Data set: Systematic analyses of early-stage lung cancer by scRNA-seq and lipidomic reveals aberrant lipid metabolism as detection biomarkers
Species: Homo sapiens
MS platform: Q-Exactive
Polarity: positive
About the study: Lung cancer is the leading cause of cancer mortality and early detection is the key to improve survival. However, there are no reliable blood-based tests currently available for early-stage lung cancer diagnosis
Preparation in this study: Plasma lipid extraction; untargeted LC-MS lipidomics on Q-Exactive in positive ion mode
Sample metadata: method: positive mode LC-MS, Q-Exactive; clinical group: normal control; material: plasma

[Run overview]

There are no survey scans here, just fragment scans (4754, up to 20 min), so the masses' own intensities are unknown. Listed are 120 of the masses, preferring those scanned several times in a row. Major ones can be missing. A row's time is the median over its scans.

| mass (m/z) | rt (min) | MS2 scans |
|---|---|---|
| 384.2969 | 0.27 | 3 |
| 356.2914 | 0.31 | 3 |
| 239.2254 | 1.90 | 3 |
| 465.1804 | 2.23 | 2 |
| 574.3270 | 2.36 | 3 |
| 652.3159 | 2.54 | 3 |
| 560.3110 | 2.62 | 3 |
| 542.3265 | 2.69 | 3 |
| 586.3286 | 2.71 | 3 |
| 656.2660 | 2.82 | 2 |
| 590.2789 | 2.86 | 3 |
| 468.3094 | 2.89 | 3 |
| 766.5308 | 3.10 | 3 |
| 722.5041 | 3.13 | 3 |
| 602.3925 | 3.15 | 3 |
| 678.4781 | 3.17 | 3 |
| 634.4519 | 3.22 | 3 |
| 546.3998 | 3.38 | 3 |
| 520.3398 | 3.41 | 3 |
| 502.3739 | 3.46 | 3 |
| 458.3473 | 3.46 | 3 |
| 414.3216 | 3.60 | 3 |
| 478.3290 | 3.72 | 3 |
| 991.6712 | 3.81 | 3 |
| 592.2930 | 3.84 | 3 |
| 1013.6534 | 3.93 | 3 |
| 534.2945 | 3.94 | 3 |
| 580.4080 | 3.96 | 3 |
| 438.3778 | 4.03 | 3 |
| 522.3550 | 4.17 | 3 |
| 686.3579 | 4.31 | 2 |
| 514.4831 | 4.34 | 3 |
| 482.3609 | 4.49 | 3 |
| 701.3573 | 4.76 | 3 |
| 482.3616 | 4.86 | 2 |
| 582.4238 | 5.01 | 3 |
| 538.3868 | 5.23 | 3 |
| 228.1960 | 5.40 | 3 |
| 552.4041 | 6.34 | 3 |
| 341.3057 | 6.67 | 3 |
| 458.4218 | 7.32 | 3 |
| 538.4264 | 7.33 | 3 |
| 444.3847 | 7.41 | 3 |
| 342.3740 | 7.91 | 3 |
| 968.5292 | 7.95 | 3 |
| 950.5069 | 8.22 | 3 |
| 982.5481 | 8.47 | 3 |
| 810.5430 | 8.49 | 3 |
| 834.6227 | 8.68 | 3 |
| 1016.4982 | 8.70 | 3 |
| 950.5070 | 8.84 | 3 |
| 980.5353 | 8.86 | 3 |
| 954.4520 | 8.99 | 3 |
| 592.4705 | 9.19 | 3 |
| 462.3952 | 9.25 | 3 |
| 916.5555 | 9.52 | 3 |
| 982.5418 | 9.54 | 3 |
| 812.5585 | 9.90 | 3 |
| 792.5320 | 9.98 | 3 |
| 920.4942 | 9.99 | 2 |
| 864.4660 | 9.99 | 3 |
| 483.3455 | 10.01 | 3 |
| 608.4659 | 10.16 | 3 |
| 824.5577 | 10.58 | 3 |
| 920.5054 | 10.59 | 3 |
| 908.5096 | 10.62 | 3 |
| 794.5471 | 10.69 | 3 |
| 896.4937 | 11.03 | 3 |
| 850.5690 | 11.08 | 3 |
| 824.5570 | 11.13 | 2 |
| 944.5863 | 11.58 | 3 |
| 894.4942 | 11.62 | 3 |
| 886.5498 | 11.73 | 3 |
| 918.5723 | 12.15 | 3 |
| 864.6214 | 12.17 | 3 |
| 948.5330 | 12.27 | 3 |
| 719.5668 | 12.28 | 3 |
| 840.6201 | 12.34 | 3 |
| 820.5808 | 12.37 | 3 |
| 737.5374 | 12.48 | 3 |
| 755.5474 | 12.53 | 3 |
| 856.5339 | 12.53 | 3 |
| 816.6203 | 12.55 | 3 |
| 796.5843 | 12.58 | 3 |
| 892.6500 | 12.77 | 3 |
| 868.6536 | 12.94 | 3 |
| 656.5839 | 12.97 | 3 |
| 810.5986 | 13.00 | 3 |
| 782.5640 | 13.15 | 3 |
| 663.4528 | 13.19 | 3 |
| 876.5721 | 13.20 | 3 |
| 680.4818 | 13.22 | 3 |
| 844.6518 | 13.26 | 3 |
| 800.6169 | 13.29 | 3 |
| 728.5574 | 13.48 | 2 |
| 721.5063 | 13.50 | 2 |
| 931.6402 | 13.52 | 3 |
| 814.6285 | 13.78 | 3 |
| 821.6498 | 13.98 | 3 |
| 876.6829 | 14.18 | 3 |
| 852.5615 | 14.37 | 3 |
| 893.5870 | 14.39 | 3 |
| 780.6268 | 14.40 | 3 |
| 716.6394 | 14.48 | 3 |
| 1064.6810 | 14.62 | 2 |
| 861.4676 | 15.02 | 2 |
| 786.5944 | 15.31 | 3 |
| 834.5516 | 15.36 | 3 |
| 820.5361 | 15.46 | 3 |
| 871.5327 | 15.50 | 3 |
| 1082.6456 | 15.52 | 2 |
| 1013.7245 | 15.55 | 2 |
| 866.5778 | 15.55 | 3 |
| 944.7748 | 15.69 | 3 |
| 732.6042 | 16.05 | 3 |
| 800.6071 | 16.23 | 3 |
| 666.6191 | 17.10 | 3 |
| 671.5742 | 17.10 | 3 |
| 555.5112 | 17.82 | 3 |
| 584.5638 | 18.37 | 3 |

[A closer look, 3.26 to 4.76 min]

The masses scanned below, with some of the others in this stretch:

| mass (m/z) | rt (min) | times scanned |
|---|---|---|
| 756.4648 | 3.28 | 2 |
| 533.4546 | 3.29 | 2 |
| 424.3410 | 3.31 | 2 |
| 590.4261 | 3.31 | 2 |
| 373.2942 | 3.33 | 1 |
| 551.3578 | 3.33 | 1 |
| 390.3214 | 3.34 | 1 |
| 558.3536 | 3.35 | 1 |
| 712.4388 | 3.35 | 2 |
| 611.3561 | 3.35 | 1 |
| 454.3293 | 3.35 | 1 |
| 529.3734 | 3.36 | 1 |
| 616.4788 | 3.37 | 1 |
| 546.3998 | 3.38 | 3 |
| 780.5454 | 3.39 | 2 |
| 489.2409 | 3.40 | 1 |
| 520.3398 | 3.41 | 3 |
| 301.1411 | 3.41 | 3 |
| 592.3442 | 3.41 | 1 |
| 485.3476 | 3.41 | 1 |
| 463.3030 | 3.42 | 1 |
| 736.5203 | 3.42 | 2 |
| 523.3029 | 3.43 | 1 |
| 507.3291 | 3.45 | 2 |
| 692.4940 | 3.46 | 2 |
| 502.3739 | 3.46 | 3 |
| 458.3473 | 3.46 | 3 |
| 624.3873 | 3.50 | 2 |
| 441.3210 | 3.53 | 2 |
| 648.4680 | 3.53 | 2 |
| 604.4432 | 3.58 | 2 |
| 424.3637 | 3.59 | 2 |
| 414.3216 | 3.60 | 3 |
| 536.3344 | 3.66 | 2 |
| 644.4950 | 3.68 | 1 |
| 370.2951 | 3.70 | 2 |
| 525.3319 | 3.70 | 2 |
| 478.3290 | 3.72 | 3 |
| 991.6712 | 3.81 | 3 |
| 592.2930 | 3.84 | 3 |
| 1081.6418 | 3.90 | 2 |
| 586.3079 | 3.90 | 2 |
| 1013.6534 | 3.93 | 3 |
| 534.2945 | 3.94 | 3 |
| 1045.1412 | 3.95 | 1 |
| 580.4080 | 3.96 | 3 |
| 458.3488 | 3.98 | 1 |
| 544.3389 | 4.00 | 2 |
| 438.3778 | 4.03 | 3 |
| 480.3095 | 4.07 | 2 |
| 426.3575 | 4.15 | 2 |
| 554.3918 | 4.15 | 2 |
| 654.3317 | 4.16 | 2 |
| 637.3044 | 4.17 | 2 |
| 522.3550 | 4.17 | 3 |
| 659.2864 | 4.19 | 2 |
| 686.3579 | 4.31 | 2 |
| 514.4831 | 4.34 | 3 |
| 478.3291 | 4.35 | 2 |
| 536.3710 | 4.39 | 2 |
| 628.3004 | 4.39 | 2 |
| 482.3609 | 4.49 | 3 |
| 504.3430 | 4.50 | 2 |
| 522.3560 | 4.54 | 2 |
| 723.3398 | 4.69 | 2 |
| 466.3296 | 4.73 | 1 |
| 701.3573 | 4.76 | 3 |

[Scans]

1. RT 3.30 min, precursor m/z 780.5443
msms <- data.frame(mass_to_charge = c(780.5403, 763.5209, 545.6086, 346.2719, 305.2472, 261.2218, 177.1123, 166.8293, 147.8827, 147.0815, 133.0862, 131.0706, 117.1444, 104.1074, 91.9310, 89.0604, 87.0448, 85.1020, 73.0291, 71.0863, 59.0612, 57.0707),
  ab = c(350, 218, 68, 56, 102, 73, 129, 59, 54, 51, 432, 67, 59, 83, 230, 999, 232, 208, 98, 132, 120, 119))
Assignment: Tentative composition C40H78NO13+. Estimated probability 0.66.
Peak formulas, by exact mass:
- 763.5209 = C40H75O13+ (loss of NH3)
- 305.2472 = C20H33O2+
- 261.2218 = C18H29O+
- 177.1123 = C8H17O4+
- 147.0815 = C10H11O+
- 133.0862 = C6H13O3+
- 131.0706 = C6H11O3+
- 89.0604 = C4H9O2+
- 87.0448 = C4H7O2+
- 85.1020 = C6H13+
- 73.0291 = C3H5O2+
- 71.0863 = C5H11+
- 57.0707 = C4H9+

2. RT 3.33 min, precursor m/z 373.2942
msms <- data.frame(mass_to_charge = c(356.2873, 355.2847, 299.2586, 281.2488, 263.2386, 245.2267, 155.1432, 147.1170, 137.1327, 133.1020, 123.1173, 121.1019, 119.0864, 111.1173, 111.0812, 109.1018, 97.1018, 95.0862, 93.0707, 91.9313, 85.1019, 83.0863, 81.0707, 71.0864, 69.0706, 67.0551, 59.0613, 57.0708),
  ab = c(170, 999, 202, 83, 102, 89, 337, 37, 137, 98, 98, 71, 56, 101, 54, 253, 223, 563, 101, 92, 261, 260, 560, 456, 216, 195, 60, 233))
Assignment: [M+H]+ of MG 18:1;O, C21H40O5. Estimated probability 0.91.
Peak formulas, by exact mass:
- 355.2847 = C21H39O4+ (loss of H2O)
- 299.2586 = C18H35O3+ (loss of C3H6O2)
- 281.2488 = C18H33O2+ (loss of C3H8O3)
- 263.2386 = C18H31O+
- 245.2267 = C18H29+
- 155.1432 = C10H19O+
- 137.1327 = C10H17+
- 133.1020 = C10H13+
- 123.1173 = C9H15+
- 121.1019 = C9H13+
- 119.0864 = C9H11+
- 111.1173 = C8H15+
- 111.0812 = C7H11O+
- 109.1018 = C8H13+
- 97.1018 = C7H13+
- 95.0862 = C7H11+
- 93.0707 = C7H9+
- 85.1019 = C6H13+
- 83.0863 = C6H11+
- 81.0707 = C6H9+
- 71.0864 = C5H11+
- 69.0706 = C5H9+
- 67.0551 = C5H7+
- 57.0708 = C4H9+

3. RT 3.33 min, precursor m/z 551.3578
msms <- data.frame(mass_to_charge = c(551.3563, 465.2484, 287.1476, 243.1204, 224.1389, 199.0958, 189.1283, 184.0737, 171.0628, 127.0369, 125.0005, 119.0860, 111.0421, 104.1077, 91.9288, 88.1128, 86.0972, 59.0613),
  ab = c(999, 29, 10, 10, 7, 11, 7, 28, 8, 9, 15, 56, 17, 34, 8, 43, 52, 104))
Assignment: Small ions: 119.0860 C9H11+, 104.1077 C5H14NO+, 88.1128 C5H14N+, 86.0972 C5H12N+, 59.0613 C2H7N2+. No confident formula. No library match.

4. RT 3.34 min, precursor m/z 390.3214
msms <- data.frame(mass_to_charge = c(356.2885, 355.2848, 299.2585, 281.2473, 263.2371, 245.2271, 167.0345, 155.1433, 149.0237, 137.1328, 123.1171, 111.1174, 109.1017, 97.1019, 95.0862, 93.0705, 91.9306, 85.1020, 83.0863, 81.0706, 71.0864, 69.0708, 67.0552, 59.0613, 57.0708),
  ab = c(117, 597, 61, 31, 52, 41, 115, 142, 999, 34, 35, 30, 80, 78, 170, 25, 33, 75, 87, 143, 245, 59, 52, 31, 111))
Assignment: Elutes with scan 2, and the two masses fit one molecule, C21H40O5, as [M+H]+ there and [M+NH4]+ here. That would make the ion C21H44NO5+.
Peak formulas, by exact mass:
- 355.2848 = C21H39O4+ (loss of H2O + NH3)
- 299.2585 = C18H35O3+ (loss of C3H9NO2)
- 263.2371 = C18H31O+
- 245.2271 = C18H29+
- 155.1433 = C10H19O+
- 109.1017 = C8H13+
- 97.1019 = C7H13+
- 95.0862 = C7H11+
- 85.1020 = C6H13+
- 83.0863 = C6H11+
- 81.0706 = C6H9+
- 71.0864 = C5H11+
- 69.0708 = C5H9+
- 67.0552 = C5H7+
- 57.0708 = C4H9+

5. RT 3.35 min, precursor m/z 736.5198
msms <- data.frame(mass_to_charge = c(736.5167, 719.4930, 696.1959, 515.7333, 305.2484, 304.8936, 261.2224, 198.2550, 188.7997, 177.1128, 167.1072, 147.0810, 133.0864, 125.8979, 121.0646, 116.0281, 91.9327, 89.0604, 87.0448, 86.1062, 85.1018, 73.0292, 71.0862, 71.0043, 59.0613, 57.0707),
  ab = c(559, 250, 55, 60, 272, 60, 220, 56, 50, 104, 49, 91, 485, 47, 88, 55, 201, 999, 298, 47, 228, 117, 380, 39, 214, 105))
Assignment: Precursor loses NH3 to 719.4930. Small ions: 89.0604 C4H9O2+, 87.0448 C4H7O2+, 85.1018 C6H13+, 73.0292 C3H5O2+, 71.0862 C5H11+, 59.0613 C2H7N2+, 57.0707 C4H9+. No confident formula. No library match.

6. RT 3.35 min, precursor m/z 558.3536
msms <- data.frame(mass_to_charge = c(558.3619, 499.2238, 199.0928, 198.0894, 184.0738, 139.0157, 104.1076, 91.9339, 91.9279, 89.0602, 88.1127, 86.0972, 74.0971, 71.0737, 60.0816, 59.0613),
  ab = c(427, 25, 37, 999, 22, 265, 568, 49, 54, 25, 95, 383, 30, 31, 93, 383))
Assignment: A weak lead: LPC 21:4, C29H52NO7P, [M+H]+. Estimated probability 0.69.
Peak formulas, by exact mass:
- 558.3619 = C29H53NO7P+ (precursor)
- 198.0894 = C6H17NO4P+
- 139.0157 = C3H8O4P+
- 104.1076 = C5H14NO+
- 88.1127 = C5H14N+
- 86.0972 = C5H12N+
- 60.0816 = C3H10N+

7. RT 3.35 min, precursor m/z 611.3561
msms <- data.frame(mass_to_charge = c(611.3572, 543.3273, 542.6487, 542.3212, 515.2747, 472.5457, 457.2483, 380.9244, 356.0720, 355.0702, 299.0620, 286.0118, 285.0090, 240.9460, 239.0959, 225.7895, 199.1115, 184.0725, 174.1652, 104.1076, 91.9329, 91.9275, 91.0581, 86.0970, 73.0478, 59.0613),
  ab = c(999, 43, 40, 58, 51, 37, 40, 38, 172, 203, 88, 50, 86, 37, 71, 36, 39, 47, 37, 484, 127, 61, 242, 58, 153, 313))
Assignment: Small ions: 104.1076 C5H14NO+, 86.0970 C5H12N+, 59.0613 C2H7N2+. No confident formula. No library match.

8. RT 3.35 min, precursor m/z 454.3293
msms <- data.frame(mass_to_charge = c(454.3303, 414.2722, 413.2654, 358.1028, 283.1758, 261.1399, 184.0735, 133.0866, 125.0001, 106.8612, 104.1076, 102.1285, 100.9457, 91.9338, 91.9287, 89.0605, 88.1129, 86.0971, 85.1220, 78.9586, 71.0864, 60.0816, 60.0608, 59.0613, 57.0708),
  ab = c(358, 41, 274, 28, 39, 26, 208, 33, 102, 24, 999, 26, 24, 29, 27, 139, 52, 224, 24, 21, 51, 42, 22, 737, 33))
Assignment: A weak lead: LPC O-14:0, C22H48NO6P, [M+H]+. This scan alone may not settle the call. Estimated probability 0.68.
Peak formulas, by exact mass:
- 454.3303 = C22H49NO6P+ (precursor)
- 184.0735 = C5H15NO4P+
- 125.0001 = C2H6O4P+
- 104.1076 = C5H14NO+
- 88.1129 = C5H14N+
- 86.0971 = C5H12N+
- 71.0864 = C5H11+
- 60.0816 = C3H10N+

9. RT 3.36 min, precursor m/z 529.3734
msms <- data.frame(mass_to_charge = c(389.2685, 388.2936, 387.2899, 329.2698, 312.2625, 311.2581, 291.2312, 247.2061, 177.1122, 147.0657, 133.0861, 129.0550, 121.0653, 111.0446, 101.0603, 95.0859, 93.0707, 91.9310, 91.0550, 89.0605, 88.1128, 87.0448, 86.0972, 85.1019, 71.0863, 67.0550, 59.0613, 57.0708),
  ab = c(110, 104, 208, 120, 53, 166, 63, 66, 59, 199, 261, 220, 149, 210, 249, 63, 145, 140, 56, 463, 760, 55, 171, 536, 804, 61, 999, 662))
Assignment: Small ions: 95.0859 C7H11+, 93.0707 C7H9+, 91.0550 C7H7+, 89.0605 C4H9O2+, 88.1128 C5H14N+, 87.0448 C4H7O2+, 86.0972 C5H12N+, 85.1019 C6H13+, 71.0863 C5H11+, 67.0550 C5H7+, 59.0613 C2H7N2+, 57.0708 C4H9+. No confident formula. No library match.

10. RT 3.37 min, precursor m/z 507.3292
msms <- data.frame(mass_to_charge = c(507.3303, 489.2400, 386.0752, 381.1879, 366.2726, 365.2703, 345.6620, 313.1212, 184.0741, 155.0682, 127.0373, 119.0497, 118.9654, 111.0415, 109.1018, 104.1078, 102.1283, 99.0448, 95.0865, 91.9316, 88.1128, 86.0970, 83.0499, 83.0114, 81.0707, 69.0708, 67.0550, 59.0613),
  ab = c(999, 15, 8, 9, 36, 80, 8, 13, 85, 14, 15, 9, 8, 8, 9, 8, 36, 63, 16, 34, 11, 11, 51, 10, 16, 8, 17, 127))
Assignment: Small ions: 109.1018 C8H13+, 104.1078 C5H14NO+, 102.1283 C6H16N+, 95.0865 C7H11+, 88.1128 C5H14N+, 86.0970 C5H12N+, 81.0707 C6H9+, 69.0708 C5H9+, 67.0550 C5H7+, 59.0613 C2H7N2+. No confident formula. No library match.

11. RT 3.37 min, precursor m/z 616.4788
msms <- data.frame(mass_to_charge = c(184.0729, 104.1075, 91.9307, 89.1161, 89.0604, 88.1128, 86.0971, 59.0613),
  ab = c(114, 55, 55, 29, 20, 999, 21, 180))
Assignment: Small ions: 104.1075 C5H14NO+, 88.1128 C5H14N+, 59.0613 C2H7N2+. No confident formula. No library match.

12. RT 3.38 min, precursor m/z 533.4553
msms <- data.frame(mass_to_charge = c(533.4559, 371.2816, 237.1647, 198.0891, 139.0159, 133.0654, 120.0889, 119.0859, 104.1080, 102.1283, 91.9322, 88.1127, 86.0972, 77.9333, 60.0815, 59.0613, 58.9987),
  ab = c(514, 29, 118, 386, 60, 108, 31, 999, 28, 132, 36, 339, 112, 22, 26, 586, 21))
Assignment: Small ions: 119.0859 C9H11+, 102.1283 C6H16N+, 88.1127 C5H14N+, 86.0972 C5H12N+, 59.0613 C2H7N2+. No confident formula. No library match.

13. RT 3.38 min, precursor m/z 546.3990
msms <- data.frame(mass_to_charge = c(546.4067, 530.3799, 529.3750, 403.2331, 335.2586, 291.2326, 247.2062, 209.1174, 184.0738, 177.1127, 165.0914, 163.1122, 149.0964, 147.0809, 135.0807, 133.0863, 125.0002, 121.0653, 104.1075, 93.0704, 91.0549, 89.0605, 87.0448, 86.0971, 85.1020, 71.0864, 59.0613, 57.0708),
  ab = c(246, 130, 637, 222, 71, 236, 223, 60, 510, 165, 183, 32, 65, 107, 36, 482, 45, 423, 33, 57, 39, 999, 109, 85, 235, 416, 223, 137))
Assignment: Precursor loses NH3 to 529.3750. Small ions: 93.0704 C7H9+, 89.0605 C4H9O2+, 87.0448 C4H7O2+, 86.0971 C5H12N+, 85.1020 C6H13+, 71.0864 C5H11+, 59.0613 C2H7N2+, 57.0708 C4H9+. No confident formula. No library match.

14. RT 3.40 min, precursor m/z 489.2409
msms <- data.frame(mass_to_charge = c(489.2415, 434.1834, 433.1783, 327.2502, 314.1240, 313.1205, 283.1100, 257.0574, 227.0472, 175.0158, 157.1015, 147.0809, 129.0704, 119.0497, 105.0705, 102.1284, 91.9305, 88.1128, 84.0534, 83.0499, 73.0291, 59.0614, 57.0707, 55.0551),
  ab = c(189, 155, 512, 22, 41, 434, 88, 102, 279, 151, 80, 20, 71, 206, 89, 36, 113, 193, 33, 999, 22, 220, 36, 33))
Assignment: Precursor loses C4H8 to 433.1783. Small ions: 129.0704 C10H9+, 105.0705 C8H9+, 88.1128 C5H14N+, 59.0614 C2H7N2+. Formula candidates: C26H37N2O5S+ 0.08. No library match.

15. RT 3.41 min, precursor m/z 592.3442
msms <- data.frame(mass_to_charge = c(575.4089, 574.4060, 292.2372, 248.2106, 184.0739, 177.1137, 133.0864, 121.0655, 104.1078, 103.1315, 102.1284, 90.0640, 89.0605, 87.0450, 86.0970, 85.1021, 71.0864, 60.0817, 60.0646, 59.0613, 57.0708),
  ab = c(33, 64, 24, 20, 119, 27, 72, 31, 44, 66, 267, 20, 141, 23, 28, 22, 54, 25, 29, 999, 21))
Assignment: Small ions: 102.1284 C6H16N+, 89.0605 C4H9O2+, 71.0864 C5H11+, 59.0613 C2H7N2+. No confident formula. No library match.

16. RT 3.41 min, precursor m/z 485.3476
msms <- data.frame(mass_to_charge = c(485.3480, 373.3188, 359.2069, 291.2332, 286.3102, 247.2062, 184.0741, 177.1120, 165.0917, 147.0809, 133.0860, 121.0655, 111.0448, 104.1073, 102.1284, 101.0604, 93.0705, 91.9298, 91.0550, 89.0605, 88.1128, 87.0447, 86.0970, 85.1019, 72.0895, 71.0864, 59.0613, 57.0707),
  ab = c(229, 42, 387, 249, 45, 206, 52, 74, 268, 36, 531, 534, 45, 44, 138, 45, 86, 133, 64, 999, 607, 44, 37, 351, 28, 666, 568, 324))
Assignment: Tentatively CCCCCCC(C)(C)c1ccc(OCCOCCOCCOCCOCCOCCO)cc1 or a related isomer (C27H48O7, [M+H]+). Estimated probability 0.52. Likely class: Benzene and substituted derivatives.
Peak formulas, by exact mass:
- 485.3480 = C27H49O7+ (precursor)
- 359.2069 = C18H31O7+ (loss of C9H18)
- 291.2332 = C19H31O2+ (loss of C8H18O5)
- 247.2062 = C17H27O+
- 165.0917 = C10H13O2+
- 121.0655 = C8H9O+
- 111.0448 = C6H7O2+
- 101.0604 = C5H9O2+
- 93.0705 = C7H9+
- 91.0550 = C7H7+
- 87.0447 = C4H7O2+
- 85.1019 = C6H13+
- 71.0864 = C5H11+
- 57.0707 = C4H9+
Ranked candidates for C27H48O7 [M+H]+:
- 14% CCCCCCC(C)(C)c1ccc(OCCOCCOCCOCCOCCOCCO)cc1
- 12% CCCCCCCCCc1ccc(OCCOCCOCCOCCOCCOCCO)cc1
- 74% none of these

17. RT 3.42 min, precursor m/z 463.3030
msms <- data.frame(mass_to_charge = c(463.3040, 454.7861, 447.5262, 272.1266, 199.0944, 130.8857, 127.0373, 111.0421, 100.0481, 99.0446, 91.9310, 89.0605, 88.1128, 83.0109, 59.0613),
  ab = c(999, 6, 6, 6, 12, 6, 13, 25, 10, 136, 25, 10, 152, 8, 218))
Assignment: Ion formula C25H44NaO6+; adduct and structure open. This ion alone may not settle the call.

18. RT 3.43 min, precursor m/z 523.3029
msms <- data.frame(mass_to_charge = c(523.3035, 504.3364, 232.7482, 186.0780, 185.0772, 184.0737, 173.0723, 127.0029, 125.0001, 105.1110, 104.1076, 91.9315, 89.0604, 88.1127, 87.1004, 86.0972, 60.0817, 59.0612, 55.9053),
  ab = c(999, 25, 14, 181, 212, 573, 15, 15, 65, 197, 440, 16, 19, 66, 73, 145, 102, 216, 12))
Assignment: Comes out with scan 16, and the two masses fit one molecule, C27H48O7, as [M+H]+ there and [M+K]+ here. From this scan alone: Small ions: 104.1076 C5H14NO+, 88.1127 C5H14N+, 86.0972 C5H12N+, 60.0817 C3H10N+, 59.0612 C2H7N2+. No confident formula. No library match.

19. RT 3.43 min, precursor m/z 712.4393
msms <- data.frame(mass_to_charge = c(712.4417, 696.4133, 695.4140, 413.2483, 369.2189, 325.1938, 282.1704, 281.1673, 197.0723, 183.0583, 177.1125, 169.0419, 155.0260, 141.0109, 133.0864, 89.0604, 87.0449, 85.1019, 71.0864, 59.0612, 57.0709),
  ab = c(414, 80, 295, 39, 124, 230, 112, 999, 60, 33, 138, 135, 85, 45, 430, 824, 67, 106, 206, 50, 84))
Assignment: Precursor loses NH3 to 695.4140. Formula candidates: C36H62N3O11+ 0.58; C34H67NO12P+ 0.14. If C36H62N3O11+: assigned product ions: 696.4133 C35H58N3O11+, 695.4140 C36H59N2O11+, 369.2189 C22H29N2O3+, 325.1938 C20H25N2O2+, 281.1673 C18H21N2O+, 197.0723 C12H9N2O+, 177.1125 C8H17O4+, 133.0864 C6H13O3+, 89.0604 C4H9O2+, 87.0449 C4H7O2+, 85.1019 C6H13+, 71.0864 C5H11+, 59.0612 C2H7N2+, 57.0709 C4H9+. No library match.

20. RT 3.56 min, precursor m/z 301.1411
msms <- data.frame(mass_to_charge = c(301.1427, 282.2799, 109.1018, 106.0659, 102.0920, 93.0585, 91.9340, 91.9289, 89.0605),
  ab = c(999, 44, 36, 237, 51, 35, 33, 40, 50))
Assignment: Ion formula C18H21O4+; adduct and structure open. May be an in-source fragment.

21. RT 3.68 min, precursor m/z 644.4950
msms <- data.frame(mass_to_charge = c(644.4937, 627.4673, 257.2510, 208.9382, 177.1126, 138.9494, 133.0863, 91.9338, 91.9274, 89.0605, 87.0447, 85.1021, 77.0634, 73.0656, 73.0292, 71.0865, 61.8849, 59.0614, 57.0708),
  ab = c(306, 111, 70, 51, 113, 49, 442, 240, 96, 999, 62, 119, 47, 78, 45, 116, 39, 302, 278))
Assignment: Ion C32H70NO11+, likely [M+NH4]+ of C32H66O11; structure open. Estimated probability 0.92. Likely class: Organooxygen compounds.
Peak formulas, by exact mass:
- 644.4937 = C32H70NO11+ (precursor)
- 627.4673 = C32H67O11+ (loss of NH3)
- 257.2510 = C16H33O2+
- 177.1126 = C8H17O4+
- 133.0863 = C6H13O3+
- 89.0605 = C4H9O2+
- 87.0447 = C4H7O2+
- 85.1021 = C6H13+
- 73.0656 = C4H9O+
- 73.0292 = C3H5O2+
- 71.0865 = C5H11+
- 57.0708 = C4H9+
Ranked candidates for C32H66O11 [M+NH4]+:
- 46% CCCCCCCCCCCCOCCOCCOCCOCCOCCOCCOCCOCCOCCOCCO
- 54% none of these

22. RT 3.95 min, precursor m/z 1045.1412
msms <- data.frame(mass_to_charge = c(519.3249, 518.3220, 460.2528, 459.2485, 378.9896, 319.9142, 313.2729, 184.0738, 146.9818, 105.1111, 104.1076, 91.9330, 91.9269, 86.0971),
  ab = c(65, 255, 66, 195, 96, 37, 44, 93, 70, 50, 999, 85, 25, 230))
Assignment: Small ions: 104.1076 C5H14NO+, 86.0971 C5H12N+. No confident formula. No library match.

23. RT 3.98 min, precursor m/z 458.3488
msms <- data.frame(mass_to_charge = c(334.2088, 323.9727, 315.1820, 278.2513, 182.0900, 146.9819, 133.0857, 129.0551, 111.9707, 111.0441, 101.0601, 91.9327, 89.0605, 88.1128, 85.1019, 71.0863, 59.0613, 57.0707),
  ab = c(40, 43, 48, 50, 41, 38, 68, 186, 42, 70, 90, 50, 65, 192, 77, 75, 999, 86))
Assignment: Ion formula C25H48NO6+; adduct and structure open. This scan alone may not settle the call. Much of the strong signal is not assigned to this ion.

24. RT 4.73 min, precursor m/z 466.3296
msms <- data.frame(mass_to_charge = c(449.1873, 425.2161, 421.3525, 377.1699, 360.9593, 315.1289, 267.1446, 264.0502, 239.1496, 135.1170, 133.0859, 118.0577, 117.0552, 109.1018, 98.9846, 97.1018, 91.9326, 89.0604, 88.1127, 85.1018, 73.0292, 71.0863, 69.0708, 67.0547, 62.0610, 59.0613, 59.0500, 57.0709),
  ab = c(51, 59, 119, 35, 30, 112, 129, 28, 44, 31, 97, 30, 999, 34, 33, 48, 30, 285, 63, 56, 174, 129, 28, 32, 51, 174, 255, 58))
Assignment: Ion formula C23H49NO6P+; adduct and structure open. Estimated probability 0.95.
Peak formulas, by exact mass:
- 117.0552 = C5H9O3+
- 97.1018 = C7H13+
- 88.1127 = C5H14N+
- 85.1018 = C6H13+
- 73.0292 = C3H5O2+
- 71.0863 = C5H11+
- 62.0610 = C2H8NO+
- 59.0500 = C3H7O+
- 57.0709 = C4H9+

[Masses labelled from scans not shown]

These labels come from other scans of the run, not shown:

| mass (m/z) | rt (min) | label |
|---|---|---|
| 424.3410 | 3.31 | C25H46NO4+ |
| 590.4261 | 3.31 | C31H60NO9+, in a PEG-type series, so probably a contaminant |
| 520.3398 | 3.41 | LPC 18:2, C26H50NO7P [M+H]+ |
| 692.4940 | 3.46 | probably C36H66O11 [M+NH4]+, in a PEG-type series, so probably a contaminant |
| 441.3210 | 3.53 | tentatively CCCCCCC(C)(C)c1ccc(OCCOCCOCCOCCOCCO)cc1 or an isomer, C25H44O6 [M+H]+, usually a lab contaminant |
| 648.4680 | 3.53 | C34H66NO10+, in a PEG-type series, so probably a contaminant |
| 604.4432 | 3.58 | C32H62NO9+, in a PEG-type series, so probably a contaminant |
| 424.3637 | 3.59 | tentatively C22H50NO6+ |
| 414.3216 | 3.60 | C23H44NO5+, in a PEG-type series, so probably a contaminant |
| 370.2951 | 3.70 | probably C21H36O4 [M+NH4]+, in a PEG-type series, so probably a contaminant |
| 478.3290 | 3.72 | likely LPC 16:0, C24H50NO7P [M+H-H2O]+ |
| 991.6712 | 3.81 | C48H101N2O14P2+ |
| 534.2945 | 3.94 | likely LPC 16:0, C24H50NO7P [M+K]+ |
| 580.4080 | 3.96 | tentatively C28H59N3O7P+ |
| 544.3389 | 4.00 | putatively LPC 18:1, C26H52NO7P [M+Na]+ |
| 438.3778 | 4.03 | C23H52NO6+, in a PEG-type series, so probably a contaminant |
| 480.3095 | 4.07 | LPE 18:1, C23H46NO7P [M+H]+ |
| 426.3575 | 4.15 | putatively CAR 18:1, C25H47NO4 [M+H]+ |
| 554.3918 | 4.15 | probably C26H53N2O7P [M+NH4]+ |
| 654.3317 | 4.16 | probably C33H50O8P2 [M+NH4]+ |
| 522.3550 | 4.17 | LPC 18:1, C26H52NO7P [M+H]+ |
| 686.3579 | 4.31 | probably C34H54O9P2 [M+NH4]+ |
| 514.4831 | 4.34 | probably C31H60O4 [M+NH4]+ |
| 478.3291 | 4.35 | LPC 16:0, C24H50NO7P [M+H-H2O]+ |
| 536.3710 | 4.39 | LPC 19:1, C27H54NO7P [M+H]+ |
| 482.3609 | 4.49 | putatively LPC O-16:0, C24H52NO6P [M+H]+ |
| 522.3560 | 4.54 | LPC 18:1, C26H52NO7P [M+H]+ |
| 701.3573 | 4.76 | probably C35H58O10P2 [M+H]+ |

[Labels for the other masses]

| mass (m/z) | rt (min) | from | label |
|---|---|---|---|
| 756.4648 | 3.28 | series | probably a PEG-type polymer or detergent, one of a series 44.026 Da apart in neutral mass |
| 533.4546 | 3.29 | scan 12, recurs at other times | no label (perhaps background, or a peak's tail) |
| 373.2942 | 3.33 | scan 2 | MG 18:1;O, C21H40O5 [M+H]+ |
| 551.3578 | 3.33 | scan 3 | no label |
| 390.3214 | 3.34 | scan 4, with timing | probably [M+NH4]+ of the molecule that gives 373.2942 (MG 18:1;O) |
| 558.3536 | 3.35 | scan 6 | tentatively LPC 21:4, C29H52NO7P [M+H]+ |
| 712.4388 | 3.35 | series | probably a PEG-type polymer or detergent, one of a series 44.026 Da apart in neutral mass |
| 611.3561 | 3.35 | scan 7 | no label |
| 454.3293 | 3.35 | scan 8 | tentatively LPC O-14:0, C22H48NO6P [M+H]+ |
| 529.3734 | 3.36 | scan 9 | no label |
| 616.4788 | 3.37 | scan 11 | no label |
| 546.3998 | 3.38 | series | probably a PEG-type polymer or detergent, one of a series 44.026 Da apart in neutral mass |
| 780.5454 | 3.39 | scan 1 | tentatively C40H78NO13+, in a PEG-type series, so probably a contaminant |
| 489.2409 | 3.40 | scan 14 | no label |
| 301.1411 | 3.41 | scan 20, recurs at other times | probably C18H21O4+ (perhaps background, or a peak's tail) |
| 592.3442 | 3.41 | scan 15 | no label |
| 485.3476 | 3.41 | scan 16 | tentatively CCCCCCC(C)(C)c1ccc(OCCOCCOCCOCCOCCOCCO)cc1 or an isomer, C27H48O7 [M+H]+, usually a lab contaminant |
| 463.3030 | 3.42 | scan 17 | probably C25H44NaO6+ |
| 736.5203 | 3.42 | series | probably a PEG-type polymer or detergent, one of a series 44.026 Da apart in neutral mass |
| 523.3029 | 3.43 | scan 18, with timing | probably [M+K]+ of the molecule that gives 485.3476 (tentatively CCCCCCC(C)(C)c1ccc(OCCOCCOCCOCCOCCOCCO)cc1 or an isomer), usually a lab contaminant |
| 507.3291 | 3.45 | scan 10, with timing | probably [M+Na]+ of the molecule that gives 485.3476 (tentatively CCCCCCC(C)(C)c1ccc(OCCOCCOCCOCCOCCOCCO)cc1 or an isomer), usually a lab contaminant |
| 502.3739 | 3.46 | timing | probably [M+NH4]+ of the molecule that gives 485.3476 (tentatively CCCCCCC(C)(C)c1ccc(OCCOCCOCCOCCOCCOCCO)cc1 or an isomer), usually a lab contaminant |
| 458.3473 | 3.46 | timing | probably [M+NH4]+ of the molecule that gives 441.3210 (tentatively CCCCCCC(C)(C)c1ccc(OCCOCCOCCOCCOCCO)cc1 or an isomer), usually a lab contaminant |
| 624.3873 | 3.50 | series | probably a PEG-type polymer or detergent, one of a series 44.026 Da apart in neutral mass |
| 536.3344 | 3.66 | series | probably a PEG-type polymer or detergent, one of a series 44.026 Da apart in neutral mass |
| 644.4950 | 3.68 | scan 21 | probably C32H66O11 [M+NH4]+ |
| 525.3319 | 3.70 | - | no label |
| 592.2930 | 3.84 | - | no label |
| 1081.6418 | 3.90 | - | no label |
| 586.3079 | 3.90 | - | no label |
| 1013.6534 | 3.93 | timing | probably [2M+Na]+ of the molecule that gives 534.2945 (likely LPC 16:0) |
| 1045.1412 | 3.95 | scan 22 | no label |
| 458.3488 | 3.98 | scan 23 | probably C25H48NO6+ (the spectrum may be mixed) |
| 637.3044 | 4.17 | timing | probably [M+H]+ of the molecule that gives 654.3317 (C33H50O8P2) |
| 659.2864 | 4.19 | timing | probably [M+Na]+ of the molecule that gives 654.3317 (C33H50O8P2) |
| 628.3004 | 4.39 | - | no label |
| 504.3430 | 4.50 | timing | probably [M+Na]+ of the molecule that gives 482.3609 (putatively LPC O-16:0) |
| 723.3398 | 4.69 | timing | probably [M+Na]+ of the molecule that gives 701.3573 (C35H58O10P2) |
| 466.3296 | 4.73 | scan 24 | C23H49NO6P+ |

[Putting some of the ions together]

- At 3.33 min, 2 masses probably come from one molecule, MG 18:1;O (C21H40O5): 373.2942 [M+H]+ and 390.3214 [M+NH4]+.
- At 3.41 min, 4 masses probably come from one molecule, tentatively CCCCCCC(C)(C)c1ccc(OCCOCCOCCOCCOCCOCCO)cc1 or an isomer (C27H48O7), usually a lab contaminant: 485.3476 [M+H]+, 507.3291 [M+Na]+, 502.3739 [M+NH4]+ and 523.3029 [M+K]+.
- At 3.53 min, 2 masses probably come from one molecule, tentatively CCCCCCC(C)(C)c1ccc(OCCOCCOCCOCCOCCO)cc1 or an isomer (C25H44O6), usually a lab contaminant: 441.3210 [M+H]+ and 458.3473 [M+NH4]+.
- At 3.94 min, 2 masses probably come from one molecule, likely LPC 16:0 (C24H50NO7P): 534.2945 [M+K]+ and 1013.6534 [2M+Na]+.
- At 4.16 min, 3 masses probably come from one molecule, C33H50O8P2: 654.3317 [M+NH4]+, 637.3044 [M+H]+ and 659.2864 [M+Na]+.
- At 4.49 min, 2 masses probably come from one molecule, putatively LPC O-16:0 (C24H52NO6P): 482.3609 [M+H]+ and 504.3430 [M+Na]+.
- At 4.76 min, 2 masses probably come from one molecule, C35H58O10P2: 701.3573 [M+H]+ and 723.3398 [M+Na]+.